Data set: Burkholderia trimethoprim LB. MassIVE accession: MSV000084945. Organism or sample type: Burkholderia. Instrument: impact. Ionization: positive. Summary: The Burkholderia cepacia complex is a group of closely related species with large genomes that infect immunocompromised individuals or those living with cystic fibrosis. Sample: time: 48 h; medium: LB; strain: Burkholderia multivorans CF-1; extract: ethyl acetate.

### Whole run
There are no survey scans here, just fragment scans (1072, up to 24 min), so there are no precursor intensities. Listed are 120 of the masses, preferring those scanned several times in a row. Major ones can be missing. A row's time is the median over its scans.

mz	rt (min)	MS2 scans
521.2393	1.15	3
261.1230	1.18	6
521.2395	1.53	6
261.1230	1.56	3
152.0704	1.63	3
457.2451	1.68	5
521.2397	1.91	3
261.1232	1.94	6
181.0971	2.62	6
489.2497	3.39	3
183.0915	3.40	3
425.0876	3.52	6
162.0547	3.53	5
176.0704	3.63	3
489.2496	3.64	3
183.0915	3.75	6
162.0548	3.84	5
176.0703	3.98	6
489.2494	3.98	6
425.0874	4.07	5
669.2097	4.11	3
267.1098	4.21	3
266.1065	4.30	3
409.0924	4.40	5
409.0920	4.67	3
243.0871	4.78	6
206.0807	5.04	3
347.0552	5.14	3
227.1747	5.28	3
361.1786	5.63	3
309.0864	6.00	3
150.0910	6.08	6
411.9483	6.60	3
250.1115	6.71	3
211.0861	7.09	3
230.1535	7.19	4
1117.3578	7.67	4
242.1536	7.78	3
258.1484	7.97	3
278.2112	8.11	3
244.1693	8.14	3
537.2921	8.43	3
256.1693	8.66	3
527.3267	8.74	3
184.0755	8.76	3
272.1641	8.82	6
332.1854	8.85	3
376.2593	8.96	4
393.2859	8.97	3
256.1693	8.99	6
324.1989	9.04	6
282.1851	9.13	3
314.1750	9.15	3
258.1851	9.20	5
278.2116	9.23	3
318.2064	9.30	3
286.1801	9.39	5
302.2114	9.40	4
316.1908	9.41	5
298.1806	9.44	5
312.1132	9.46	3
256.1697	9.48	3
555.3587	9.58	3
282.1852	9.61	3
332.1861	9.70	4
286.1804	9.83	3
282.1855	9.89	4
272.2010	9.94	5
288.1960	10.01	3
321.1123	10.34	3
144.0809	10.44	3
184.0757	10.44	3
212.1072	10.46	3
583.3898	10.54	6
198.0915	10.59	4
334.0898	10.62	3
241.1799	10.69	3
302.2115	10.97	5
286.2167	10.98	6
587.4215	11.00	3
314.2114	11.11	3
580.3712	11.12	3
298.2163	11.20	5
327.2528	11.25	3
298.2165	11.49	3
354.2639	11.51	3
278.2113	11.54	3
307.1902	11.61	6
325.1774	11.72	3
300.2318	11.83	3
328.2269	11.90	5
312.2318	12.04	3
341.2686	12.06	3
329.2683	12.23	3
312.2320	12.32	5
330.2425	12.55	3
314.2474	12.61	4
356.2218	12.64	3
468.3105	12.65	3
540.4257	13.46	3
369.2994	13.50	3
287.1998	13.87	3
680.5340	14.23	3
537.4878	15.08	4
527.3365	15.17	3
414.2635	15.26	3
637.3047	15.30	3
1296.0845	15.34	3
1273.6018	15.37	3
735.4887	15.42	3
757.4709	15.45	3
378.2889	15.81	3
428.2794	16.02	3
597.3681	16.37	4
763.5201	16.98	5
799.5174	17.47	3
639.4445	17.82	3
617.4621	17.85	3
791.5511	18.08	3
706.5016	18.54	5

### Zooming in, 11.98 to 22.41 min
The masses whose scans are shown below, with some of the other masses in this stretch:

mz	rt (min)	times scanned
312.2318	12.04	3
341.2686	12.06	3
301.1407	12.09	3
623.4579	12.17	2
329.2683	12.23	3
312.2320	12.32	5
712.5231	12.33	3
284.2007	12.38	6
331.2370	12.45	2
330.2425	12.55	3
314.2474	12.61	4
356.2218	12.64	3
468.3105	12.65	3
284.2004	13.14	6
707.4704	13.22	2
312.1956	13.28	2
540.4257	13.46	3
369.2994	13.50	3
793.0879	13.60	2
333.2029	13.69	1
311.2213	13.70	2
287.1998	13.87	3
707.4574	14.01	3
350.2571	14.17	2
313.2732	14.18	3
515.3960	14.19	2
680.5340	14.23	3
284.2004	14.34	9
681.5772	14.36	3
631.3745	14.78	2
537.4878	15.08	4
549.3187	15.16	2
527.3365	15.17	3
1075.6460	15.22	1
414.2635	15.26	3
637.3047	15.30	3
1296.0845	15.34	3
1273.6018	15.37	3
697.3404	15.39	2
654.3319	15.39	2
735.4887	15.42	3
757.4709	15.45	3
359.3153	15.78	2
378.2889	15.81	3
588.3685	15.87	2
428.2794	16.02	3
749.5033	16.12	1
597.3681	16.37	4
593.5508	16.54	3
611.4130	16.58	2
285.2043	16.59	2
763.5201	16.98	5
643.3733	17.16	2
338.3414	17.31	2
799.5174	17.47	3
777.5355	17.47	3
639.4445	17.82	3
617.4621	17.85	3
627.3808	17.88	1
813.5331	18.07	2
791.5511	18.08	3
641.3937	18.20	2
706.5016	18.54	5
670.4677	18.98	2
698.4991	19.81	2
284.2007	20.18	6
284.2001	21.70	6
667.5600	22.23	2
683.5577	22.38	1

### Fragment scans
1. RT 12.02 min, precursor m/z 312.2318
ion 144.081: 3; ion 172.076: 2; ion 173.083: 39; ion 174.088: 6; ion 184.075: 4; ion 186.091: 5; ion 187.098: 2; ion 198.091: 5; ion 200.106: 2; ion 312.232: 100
[M+H]+ of C21H29NO; a weak lead is CCCCCCCCC=CCc1[nH]c2ccccc2c(=O)c1C or something close to it. Class: Quinolines and derivatives.
Annotated peaks: 144.081 C10H10N+; 172.076 C11H10NO+; 173.083 C11H11NO+•; 184.075 C12H10NO+; 186.091 C12H12NO+; 198.091 C13H12NO+; 200.106 C13H14NO+; 312.232 precursor

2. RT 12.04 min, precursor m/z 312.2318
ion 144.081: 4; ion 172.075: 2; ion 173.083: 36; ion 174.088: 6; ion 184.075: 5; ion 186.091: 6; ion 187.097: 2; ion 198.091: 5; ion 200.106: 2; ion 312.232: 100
[M+H]+ of C21H29NO; a weak lead is CCCCCCCCC=CCc1[nH]c2ccccc2c(=O)c1C or something close to it. Class: Quinolines and derivatives.
Annotated peaks: 144.081 C10H10N+; 172.075 C11H10NO+; 173.083 C11H11NO+•; 184.075 C12H10NO+; 186.091 C12H12NO+; 198.091 C13H12NO+; 200.106 C13H14NO+; 312.232 precursor

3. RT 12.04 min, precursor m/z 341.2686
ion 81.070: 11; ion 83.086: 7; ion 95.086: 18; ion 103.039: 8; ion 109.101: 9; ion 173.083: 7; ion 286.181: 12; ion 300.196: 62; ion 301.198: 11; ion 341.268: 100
Composition C20H37O4+; not identified further.

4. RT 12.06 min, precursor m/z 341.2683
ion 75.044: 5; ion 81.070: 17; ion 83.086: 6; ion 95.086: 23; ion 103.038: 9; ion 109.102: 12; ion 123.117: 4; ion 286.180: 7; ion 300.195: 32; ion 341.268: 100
Composition C20H37O4+; not identified further.
Annotated peaks: 75.044 C3H7O2+; 81.070 C6H9+; 83.086 C6H11+; 95.086 C7H11+; 103.038 C4H7O3+; 109.102 C8H13+; 123.117 C9H15+; 341.268 precursor
Ranked candidates for C20H38O5 [M+H-H2O]+: (2-formyloxy-3-hydroxypropyl) hexadecanoate, CCCCCCCCCCCCCCCC(=O)OCC(CO)OC=O: 0.07; (3-formyloxy-2-hydroxypropyl) hexadecanoate, CCCCCCCCCCCCCCCC(=O)OCC(O)COC=O: 0.03; other: 0.90

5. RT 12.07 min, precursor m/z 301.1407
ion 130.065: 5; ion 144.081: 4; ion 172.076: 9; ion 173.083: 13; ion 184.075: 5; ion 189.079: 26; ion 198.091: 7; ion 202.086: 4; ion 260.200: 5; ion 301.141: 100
Probably not a sample metabolite as such: calcium adduct ion, CaC10H26N2O4Na+.

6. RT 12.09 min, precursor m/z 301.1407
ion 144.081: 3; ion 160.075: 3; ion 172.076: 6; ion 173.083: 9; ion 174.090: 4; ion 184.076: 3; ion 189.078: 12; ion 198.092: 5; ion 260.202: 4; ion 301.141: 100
By mass alone: 144.081 C10H10N+.

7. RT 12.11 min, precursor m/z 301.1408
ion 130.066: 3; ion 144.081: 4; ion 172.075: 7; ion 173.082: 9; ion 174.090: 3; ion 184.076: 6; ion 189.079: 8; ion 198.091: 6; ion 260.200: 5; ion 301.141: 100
Probably not a sample metabolite as such: calcium adduct ion, CaC10H26N2O4Na+.

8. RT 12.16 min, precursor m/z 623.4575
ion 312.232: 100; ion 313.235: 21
Ion formula probably C42H59N2O2+. This ion alone may not settle the call.
Annotated peaks: 312.232 C21H30NO+

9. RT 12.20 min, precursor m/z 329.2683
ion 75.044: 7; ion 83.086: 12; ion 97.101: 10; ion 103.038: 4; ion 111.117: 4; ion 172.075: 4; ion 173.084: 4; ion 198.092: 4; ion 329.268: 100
Composition C19H37O4+; not identified further. This scan alone may not settle the call.
Annotated peaks: 75.044 C3H7O2+; 83.086 C6H11+; 97.101 C7H13+; 103.038 C4H7O3+; 111.117 C8H15+; 329.268 precursor

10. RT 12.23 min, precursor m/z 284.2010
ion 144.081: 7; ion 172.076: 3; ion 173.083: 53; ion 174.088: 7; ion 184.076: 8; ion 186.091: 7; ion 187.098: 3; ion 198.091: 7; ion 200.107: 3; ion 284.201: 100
Tentatively 3-methyl-2-[(E)-non-2-enyl]-1H-quinolin-4-one, CCCCCCC=CCc1[nH]c2ccccc2c(=O)c1C (C19H25NO, [M+H]+). Class: Quinolines and derivatives.
Annotated peaks: 144.081 C10H10N+; 172.076 C11H10NO+; 173.083 C11H11NO+•; 184.076 C12H10NO+; 186.091 C12H12NO+ (C7H14 lost); 198.091 C13H12NO+ (C6H14 lost); 200.107 C13H14NO+ (C6H12 lost); 284.201 precursor
Ranked candidates for C19H25NO [M+H]+: 3-methyl-2-[(E)-non-2-enyl]-1H-quinolin-4-one, CCCCCCC=CCc1[nH]c2ccccc2c(=O)c1C: 0.62; 2-methyl-3-[(Z)-non-2-enyl]-1H-quinolin-4-one, CCCCCCC=CCc1c(C)[nH]c2ccccc2c1=O: 0.06; other: 0.32

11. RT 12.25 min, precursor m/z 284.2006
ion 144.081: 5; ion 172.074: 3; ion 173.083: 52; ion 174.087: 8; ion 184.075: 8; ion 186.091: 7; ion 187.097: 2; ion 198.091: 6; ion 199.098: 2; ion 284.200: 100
Tentatively 3-methyl-2-[(E)-non-2-enyl]-1H-quinolin-4-one, CCCCCCC=CCc1[nH]c2ccccc2c(=O)c1C (C19H25NO, [M+H]+). Class: Quinolines and derivatives.
Annotated peaks: 144.081 C10H10N+; 172.074 C11H10NO+; 173.083 C11H11NO+•; 184.075 C12H10NO+; 186.091 C12H12NO+ (C7H14 lost); 198.091 C13H12NO+ (C6H14 lost); 284.200 precursor
Ranked candidates for C19H25NO [M+H]+: 3-methyl-2-[(E)-non-2-enyl]-1H-quinolin-4-one, CCCCCCC=CCc1[nH]c2ccccc2c(=O)c1C: 0.62; 2-methyl-3-[(Z)-non-2-enyl]-1H-quinolin-4-one, CCCCCCC=CCc1c(C)[nH]c2ccccc2c1=O: 0.06; other: 0.32

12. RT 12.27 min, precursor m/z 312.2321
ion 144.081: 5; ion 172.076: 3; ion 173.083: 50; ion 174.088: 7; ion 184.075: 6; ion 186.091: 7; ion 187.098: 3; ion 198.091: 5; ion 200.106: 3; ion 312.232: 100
[M+H]+ of C21H29NO; a weak lead is CCCCCCCCC=CCc1[nH]c2ccccc2c(=O)c1C or something close to it. Class: Quinolines and derivatives.
Annotated peaks: 144.081 C10H10N+; 172.076 C11H10NO+; 173.083 C11H11NO+•; 184.075 C12H10NO+; 186.091 C12H12NO+; 198.091 C13H12NO+; 200.106 C13H14NO+; 312.232 precursor

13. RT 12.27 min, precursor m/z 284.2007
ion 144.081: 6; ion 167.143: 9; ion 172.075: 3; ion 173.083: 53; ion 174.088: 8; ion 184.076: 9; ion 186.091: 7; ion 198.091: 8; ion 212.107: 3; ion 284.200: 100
Tentatively 3-methyl-2-[(E)-non-2-enyl]-1H-quinolin-4-one, CCCCCCC=CCc1[nH]c2ccccc2c(=O)c1C (C19H25NO, [M+H]+). Class: Quinolines and derivatives.
Annotated peaks: 144.081 C10H10N+; 167.143 C11H19O+; 172.075 C11H10NO+; 173.083 C11H11NO+•; 184.076 C12H10NO+; 186.091 C12H12NO+ (C7H14 lost); 198.091 C13H12NO+ (C6H14 lost); 212.107 C14H14NO+ (C5H12 lost); 284.200 precursor
Ranked candidates for C19H25NO [M+H]+: 3-methyl-2-[(E)-non-2-enyl]-1H-quinolin-4-one, CCCCCCC=CCc1[nH]c2ccccc2c(=O)c1C: 0.62; 2-methyl-3-[(Z)-non-2-enyl]-1H-quinolin-4-one, CCCCCCC=CCc1c(C)[nH]c2ccccc2c1=O: 0.06; other: 0.32

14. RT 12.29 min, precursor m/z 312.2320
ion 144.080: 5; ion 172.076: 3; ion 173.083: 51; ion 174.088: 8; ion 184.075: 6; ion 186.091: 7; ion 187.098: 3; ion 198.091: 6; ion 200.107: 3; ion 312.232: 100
[M+H]+ of C21H29NO; a weak lead is CCCCCCCCC=CCc1[nH]c2ccccc2c(=O)c1C or something close to it. Class: Quinolines and derivatives.
Annotated peaks: 144.080 C10H10N+; 172.076 C11H10NO+; 173.083 C11H11NO+•; 184.075 C12H10NO+; 186.091 C12H12NO+; 198.091 C13H12NO+; 200.107 C13H14NO+; 312.232 precursor

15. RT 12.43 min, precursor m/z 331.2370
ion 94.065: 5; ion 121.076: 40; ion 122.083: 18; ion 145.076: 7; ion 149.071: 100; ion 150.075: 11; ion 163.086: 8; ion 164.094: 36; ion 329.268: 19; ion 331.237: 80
Ion formula probably C20H31N2O2+.
Annotated peaks: 94.065 C6H8N+; 121.076 C7H9N2+; 122.083 C7H10N2+•; 145.076 C9H9N2+; 149.071 C8H9N2O+; 163.086 C9H11N2O+; 164.094 C9H12N2O+•; 331.237 precursor

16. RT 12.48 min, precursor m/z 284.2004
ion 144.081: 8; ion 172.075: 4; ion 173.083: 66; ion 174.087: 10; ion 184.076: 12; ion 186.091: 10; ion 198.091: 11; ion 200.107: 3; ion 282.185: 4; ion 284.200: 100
Tentatively 3-methyl-2-[(E)-non-2-enyl]-1H-quinolin-4-one, CCCCCCC=CCc1[nH]c2ccccc2c(=O)c1C (C19H25NO, [M+H]+). Class: Quinolines and derivatives.
Annotated peaks: 144.081 C10H10N+; 172.075 C11H10NO+; 173.083 C11H11NO+•; 184.076 C12H10NO+; 186.091 C12H12NO+ (C7H14 lost); 198.091 C13H12NO+ (C6H14 lost); 200.107 C13H14NO+ (C6H12 lost); 284.200 precursor
Ranked candidates for C19H25NO [M+H]+: 3-methyl-2-[(E)-non-2-enyl]-1H-quinolin-4-one, CCCCCCC=CCc1[nH]c2ccccc2c(=O)c1C: 0.62; 2-methyl-3-[(Z)-non-2-enyl]-1H-quinolin-4-one, CCCCCCC=CCc1c(C)[nH]c2ccccc2c1=O: 0.06; other: 0.32

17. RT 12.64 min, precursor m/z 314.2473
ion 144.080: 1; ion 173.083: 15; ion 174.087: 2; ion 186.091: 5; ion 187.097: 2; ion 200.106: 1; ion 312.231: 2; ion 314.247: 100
[M+H]+ of C21H31NO; probably 3-methyl-2-undecyl-1H-quinolin-4-one, CCCCCCCCCCCc1[nH]c2ccccc2c(=O)c1C or a near isomer. Class: Quinolines and derivatives.
Annotated peaks: 144.080 C10H10N+; 173.083 C11H11NO+•; 186.091 C12H12NO+; 200.106 C13H14NO+; 314.247 precursor

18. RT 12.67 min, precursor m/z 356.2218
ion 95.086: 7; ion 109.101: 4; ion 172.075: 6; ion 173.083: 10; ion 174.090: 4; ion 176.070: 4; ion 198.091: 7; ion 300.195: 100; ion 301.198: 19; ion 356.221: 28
Ion formula probably C22H30NO3+. Class: Quinolines and derivatives.
Annotated peaks: 95.086 C7H11+; 172.075 C11H10NO+; 173.083 C11H11NO+•; 176.070 C10H10NO2+; 198.091 C13H12NO+; 300.195 C19H26NO2+ (C3H4O lost); 356.221 precursor

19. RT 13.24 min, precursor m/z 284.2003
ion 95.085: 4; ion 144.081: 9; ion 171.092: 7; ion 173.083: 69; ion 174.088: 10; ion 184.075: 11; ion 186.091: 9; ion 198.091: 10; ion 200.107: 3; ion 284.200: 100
Tentatively 3-methyl-2-[(E)-non-2-enyl]-1H-quinolin-4-one, CCCCCCC=CCc1[nH]c2ccccc2c(=O)c1C (C19H25NO, [M+H]+). Class: Quinolines and derivatives.
Annotated peaks: 95.085 C7H11+; 144.081 C10H10N+; 173.083 C11H11NO+•; 184.075 C12H10NO+; 186.091 C12H12NO+ (C7H14 lost); 198.091 C13H12NO+ (C6H14 lost); 200.107 C13H14NO+ (C6H12 lost); 284.200 precursor
Ranked candidates for C19H25NO [M+H]+: 3-methyl-2-[(E)-non-2-enyl]-1H-quinolin-4-one, CCCCCCC=CCc1[nH]c2ccccc2c(=O)c1C: 0.62; 2-methyl-3-[(Z)-non-2-enyl]-1H-quinolin-4-one, CCCCCCC=CCc1c(C)[nH]c2ccccc2c1=O: 0.06; other: 0.32

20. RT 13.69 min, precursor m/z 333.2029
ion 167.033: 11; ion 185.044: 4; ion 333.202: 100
Composition C18H30NaO4+; not identified further. This ion alone may not settle the call.

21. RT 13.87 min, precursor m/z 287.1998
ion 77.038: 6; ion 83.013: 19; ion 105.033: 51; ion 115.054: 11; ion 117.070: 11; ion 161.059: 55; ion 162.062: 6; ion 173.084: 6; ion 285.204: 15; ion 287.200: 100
Ion C19H27O2+, likely [M+H]+ of C19H26O2; structure open.
Annotated peaks: 77.038 C6H5+; 83.013 C4H3O2+; 105.033 C7H5O+; 115.054 C9H7+; 117.070 C9H9+; 161.059 C10H9O2+; 287.200 precursor

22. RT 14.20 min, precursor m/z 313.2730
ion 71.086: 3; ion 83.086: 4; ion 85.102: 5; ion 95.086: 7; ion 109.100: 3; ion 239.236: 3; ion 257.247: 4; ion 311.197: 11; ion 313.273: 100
Composition C19H37O3+; not identified further. Class: Glycerolipids.
Annotated peaks: 71.086 C5H11+; 83.086 C6H11+; 85.102 C6H13+; 95.086 C7H11+; 109.100 C8H13+; 239.236 C16H31O+ (C3H6O2 lost); 257.247 C16H33O2+ (C3H4O lost); 313.273 precursor

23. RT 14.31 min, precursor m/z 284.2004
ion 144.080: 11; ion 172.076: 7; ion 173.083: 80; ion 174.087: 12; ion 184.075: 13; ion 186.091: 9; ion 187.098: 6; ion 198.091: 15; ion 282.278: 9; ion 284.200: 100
Tentatively 3-methyl-2-[(E)-non-2-enyl]-1H-quinolin-4-one, CCCCCCC=CCc1[nH]c2ccccc2c(=O)c1C (C19H25NO, [M+H]+). Class: Quinolines and derivatives.
Annotated peaks: 144.080 C10H10N+; 172.076 C11H10NO+; 173.083 C11H11NO+•; 184.075 C12H10NO+; 186.091 C12H12NO+ (C7H14 lost); 198.091 C13H12NO+ (C6H14 lost); 284.200 precursor
Ranked candidates for C19H25NO [M+H]+: 3-methyl-2-[(E)-non-2-enyl]-1H-quinolin-4-one, CCCCCCC=CCc1[nH]c2ccccc2c(=O)c1C: 0.62; 2-methyl-3-[(Z)-non-2-enyl]-1H-quinolin-4-one, CCCCCCC=CCc1c(C)[nH]c2ccccc2c1=O: 0.06; other: 0.32

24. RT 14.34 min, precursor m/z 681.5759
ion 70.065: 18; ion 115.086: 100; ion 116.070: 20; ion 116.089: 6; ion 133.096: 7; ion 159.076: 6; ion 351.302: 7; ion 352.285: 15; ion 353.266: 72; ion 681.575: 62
[M+H]+ of C40H76N2O6; a weak lead is CCCCCCCCCCCCCC(CC(=O)NC(CCCN)C(=O)O)OC(=O)C(O)CCCCCCCCC1CC1CCCCCC or something close to it.
Annotated peaks: 70.065 C4H8N+; 115.086 C5H11N2O+; 116.070 C5H10NO2+; 133.096 C5H13N2O2+; 159.076 C6H11N2O3+; 352.285 C21H38NO3+; 353.266 C16H37N2O6+; 681.575 precursor
Ranked candidates for C40H76N2O6 [M+H]+: CCCCCCCCCCCCCC(CC(=O)NC(CCCN)C(=O)O)OC(=O)C(O)CCCCCCCCC1CC1CCCCCC: 0.32; CCCCCCCCCCCCCC(CC(=O)NC(CCCN)C(=O)O)OC(=O)CC(O)CCCCCCCC1CC1CCCCCC: 0.32; other: 0.36

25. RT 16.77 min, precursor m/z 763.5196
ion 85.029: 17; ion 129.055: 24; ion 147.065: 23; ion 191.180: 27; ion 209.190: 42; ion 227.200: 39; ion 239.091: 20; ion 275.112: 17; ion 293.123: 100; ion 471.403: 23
[M+H]+ of C40H74O13; a weak lead is CCCCCCCCCCCC(CC(=O)O)OC(=O)CC(CCCCCCCCCCC)OC1OC(C)C(O)C(O)C1OC1OC(C)C(O)C(O)C1O or something close to it. Class: Fatty Acyls.
Annotated peaks: 85.029 C4H5O2+; 129.055 C6H9O3+; 147.065 C6H11O4+; 191.180 C14H23+; 209.190 C14H25O+; 227.200 C14H27O2+; 239.091 C12H15O5+; 275.112 C12H19O7+; 293.123 C12H21O8+; 471.403 C28H55O5+

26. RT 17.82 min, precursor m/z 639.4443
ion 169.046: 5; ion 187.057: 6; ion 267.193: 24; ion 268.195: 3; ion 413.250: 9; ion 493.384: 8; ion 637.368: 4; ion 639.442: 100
[M+Na]+ of C34H64O9; a weak lead is CCCCCCCCCCCC(CC(=O)O)OC(=O)CC(CCCCCCCCCCC)OC1OC(C)C(O)C(O)C1O or something close to it. Class: Fatty Acyls.
Annotated peaks: 169.046 C6H10NaO4+; 187.057 C6H12NaO5+; 267.193 C14H28NaO3+; 413.250 C20H38NaO7+; 493.384 C28H54NaO5+; 639.442 precursor

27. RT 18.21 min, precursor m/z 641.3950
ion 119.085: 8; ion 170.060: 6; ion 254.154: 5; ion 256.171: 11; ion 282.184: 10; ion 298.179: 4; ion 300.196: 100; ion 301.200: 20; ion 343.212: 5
By mass alone: 119.085 C9H11+. Candidate ion formulas, none certain: C40H53N2O5+, score 0.08.

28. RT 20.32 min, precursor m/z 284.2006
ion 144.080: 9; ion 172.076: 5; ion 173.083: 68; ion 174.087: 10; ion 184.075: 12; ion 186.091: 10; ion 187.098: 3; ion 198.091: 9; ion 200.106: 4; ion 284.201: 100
Tentatively 3-methyl-2-[(E)-non-2-enyl]-1H-quinolin-4-one, CCCCCCC=CCc1[nH]c2ccccc2c(=O)c1C (C19H25NO, [M+H]+). Class: Quinolines and derivatives.
Annotated peaks: 144.080 C10H10N+; 172.076 C11H10NO+; 173.083 C11H11NO+•; 184.075 C12H10NO+; 186.091 C12H12NO+ (C7H14 lost); 198.091 C13H12NO+ (C6H14 lost); 200.106 C13H14NO+ (C6H12 lost); 284.201 precursor
Ranked candidates for C19H25NO [M+H]+: 3-methyl-2-[(E)-non-2-enyl]-1H-quinolin-4-one, CCCCCCC=CCc1[nH]c2ccccc2c(=O)c1C: 0.62; 2-methyl-3-[(Z)-non-2-enyl]-1H-quinolin-4-one, CCCCCCC=CCc1c(C)[nH]c2ccccc2c1=O: 0.06; other: 0.32

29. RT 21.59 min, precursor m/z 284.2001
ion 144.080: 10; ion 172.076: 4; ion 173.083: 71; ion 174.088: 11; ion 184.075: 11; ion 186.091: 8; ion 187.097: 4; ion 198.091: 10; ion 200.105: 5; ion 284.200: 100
Tentatively 3-methyl-2-[(E)-non-2-enyl]-1H-quinolin-4-one, CCCCCCC=CCc1[nH]c2ccccc2c(=O)c1C (C19H25NO, [M+H]+). Class: Quinolines and derivatives.
Annotated peaks: 144.080 C10H10N+; 172.076 C11H10NO+; 173.083 C11H11NO+•; 184.075 C12H10NO+; 186.091 C12H12NO+ (C7H14 lost); 198.091 C13H12NO+ (C6H14 lost); 284.200 precursor
Ranked candidates for C19H25NO [M+H]+: 3-methyl-2-[(E)-non-2-enyl]-1H-quinolin-4-one, CCCCCCC=CCc1[nH]c2ccccc2c(=O)c1C: 0.62; 2-methyl-3-[(Z)-non-2-enyl]-1H-quinolin-4-one, CCCCCCC=CCc1c(C)[nH]c2ccccc2c1=O: 0.06; other: 0.32

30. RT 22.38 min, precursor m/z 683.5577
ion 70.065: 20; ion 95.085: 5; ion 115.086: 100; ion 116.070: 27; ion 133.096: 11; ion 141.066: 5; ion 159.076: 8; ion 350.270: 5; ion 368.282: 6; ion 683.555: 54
Ion C39H75N2O7+, likely [M+H]+ of C39H74N2O7; structure open. Class: Carboxylic acids and derivatives.
Annotated peaks: 70.065 C4H8N+; 95.085 C7H11+; 115.086 C5H11N2O+; 116.070 C5H10NO2+; 133.096 C5H13N2O2+; 141.066 C6H9N2O2+; 159.076 C6H11N2O3+; 683.555 precursor

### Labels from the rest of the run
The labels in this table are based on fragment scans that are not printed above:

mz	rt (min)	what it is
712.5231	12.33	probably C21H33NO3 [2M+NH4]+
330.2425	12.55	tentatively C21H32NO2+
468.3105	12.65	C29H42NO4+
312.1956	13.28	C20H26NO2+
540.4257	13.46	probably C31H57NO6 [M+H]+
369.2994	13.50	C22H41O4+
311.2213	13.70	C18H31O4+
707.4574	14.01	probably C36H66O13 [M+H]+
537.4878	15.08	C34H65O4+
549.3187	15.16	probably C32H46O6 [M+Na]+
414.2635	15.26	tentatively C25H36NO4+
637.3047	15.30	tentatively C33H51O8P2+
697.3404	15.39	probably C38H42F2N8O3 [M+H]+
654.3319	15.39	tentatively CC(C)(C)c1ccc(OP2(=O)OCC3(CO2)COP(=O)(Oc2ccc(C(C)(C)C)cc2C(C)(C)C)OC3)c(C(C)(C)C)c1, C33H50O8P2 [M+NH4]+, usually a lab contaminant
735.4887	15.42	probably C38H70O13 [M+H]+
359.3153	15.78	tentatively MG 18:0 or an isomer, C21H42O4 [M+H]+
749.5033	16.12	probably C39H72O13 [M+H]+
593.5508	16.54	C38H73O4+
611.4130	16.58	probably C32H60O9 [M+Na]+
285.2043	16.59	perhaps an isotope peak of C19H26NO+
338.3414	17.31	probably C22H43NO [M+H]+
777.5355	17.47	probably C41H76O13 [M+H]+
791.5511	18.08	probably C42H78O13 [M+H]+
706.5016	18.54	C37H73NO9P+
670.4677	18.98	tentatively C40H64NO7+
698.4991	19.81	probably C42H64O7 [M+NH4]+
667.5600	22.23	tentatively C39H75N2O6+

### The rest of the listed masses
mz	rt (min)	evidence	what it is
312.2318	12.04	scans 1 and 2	tentatively CCCCCCCCC=CCc1[nH]c2ccccc2c(=O)c1C or an isomer, C21H29NO [M+H]+
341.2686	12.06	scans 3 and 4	probably C20H37O4+
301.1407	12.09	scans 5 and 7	probably a calcium adduct ion
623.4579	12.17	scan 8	tentatively C42H59N2O2+
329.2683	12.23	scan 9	probably C19H37O4+
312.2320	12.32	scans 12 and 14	tentatively CCCCCCCCC=CCc1[nH]c2ccccc2c(=O)c1C or an isomer, C21H29NO [M+H]+
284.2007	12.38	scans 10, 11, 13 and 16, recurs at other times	tentatively 3-methyl-2-[(E)-non-2-enyl]-1H-quinolin-4-one, C19H25NO [M+H]+ (perhaps background, or a peak's tail)
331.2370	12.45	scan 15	tentatively C20H31N2O2+
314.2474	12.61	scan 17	likely 3-methyl-2-undecyl-1H-quinolin-4-one or an isomer, C21H31NO [M+H]+
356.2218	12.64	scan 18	tentatively C22H30NO3+
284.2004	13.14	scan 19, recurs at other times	tentatively 3-methyl-2-[(E)-non-2-enyl]-1H-quinolin-4-one, C19H25NO [M+H]+ (perhaps background, or a peak's tail)
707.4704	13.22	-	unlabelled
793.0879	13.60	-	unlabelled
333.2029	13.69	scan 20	probably C18H30NaO4+
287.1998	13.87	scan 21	probably C19H26O2 [M+H]+
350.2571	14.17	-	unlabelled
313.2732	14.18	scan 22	C19H37O3+
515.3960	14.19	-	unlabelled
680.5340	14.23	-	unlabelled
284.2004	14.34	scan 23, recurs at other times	tentatively 3-methyl-2-[(E)-non-2-enyl]-1H-quinolin-4-one, C19H25NO [M+H]+ (perhaps background, or a peak's tail)
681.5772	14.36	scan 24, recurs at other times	tentatively CCCCCCCCCCCCCC(CC(=O)NC(CCCN)C(=O)O)OC(=O)C(O)CCCCCCCCC1CC1CCCCCC or an isomer, C40H76N2O6 [M+H]+ (perhaps background, or a peak's tail)
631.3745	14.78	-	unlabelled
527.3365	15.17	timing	probably [M+H]+ of the molecule that gives 549.3187 (C32H46O6)
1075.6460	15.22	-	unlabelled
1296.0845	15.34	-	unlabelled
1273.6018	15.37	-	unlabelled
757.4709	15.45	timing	probably [M+Na]+ of the molecule that gives 735.4887 (C38H70O13)
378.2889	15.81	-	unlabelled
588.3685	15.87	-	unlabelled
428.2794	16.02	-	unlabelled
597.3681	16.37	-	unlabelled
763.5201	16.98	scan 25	tentatively CCCCCCCCCCCC(CC(=O)O)OC(=O)CC(CCCCCCCCCCC)OC1OC(C)C(O)C(O)C1OC1OC(C)C(O)C(O)C1O or an isomer, C40H74O13 [M+H]+
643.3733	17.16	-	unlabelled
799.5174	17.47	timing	probably [M+Na]+ of the molecule that gives 777.5355 (C41H76O13)
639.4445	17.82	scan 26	tentatively CCCCCCCCCCCC(CC(=O)O)OC(=O)CC(CCCCCCCCCCC)OC1OC(C)C(O)C(O)C1O or an isomer, C34H64O9 [M+Na]+
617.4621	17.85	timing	probably [M+H]+ of the molecule that gives 639.4445 (C34H64O9)
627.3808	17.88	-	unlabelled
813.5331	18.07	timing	probably [M+Na]+ of the molecule that gives 791.5511 (C42H78O13)
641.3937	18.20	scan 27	unlabelled
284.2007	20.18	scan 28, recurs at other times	tentatively 3-methyl-2-[(E)-non-2-enyl]-1H-quinolin-4-one, C19H25NO [M+H]+ (perhaps background, or a peak's tail)
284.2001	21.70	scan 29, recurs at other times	tentatively 3-methyl-2-[(E)-non-2-enyl]-1H-quinolin-4-one, C19H25NO [M+H]+ (perhaps background, or a peak's tail)
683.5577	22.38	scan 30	probably C39H74N2O7 [M+H]+

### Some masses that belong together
- At 15.16 min, 2 masses probably come from one molecule, C32H46O6: 549.3187 [M+Na]+ and 527.3365 [M+H]+.
- At 15.42 min, 2 masses probably come from one molecule, C38H70O13: 735.4887 [M+H]+ and 757.4709 [M+Na]+.
- At 17.47 min, 2 masses probably come from one molecule, C41H76O13: 777.5355 [M+H]+ and 799.5174 [M+Na]+.
- At 17.82 min, 2 masses probably come from one molecule, tentatively CCCCCCCCCCCC(CC(=O)O)OC(=O)CC(CCCCCCCCCCC)OC1OC(C)C(O)C(O)C1O or an isomer (C34H64O9): 639.4445 [M+Na]+ and 617.4621 [M+H]+.
- At 18.08 min, 2 masses probably come from one molecule, C42H78O13: 791.5511 [M+H]+ and 813.5331 [M+Na]+.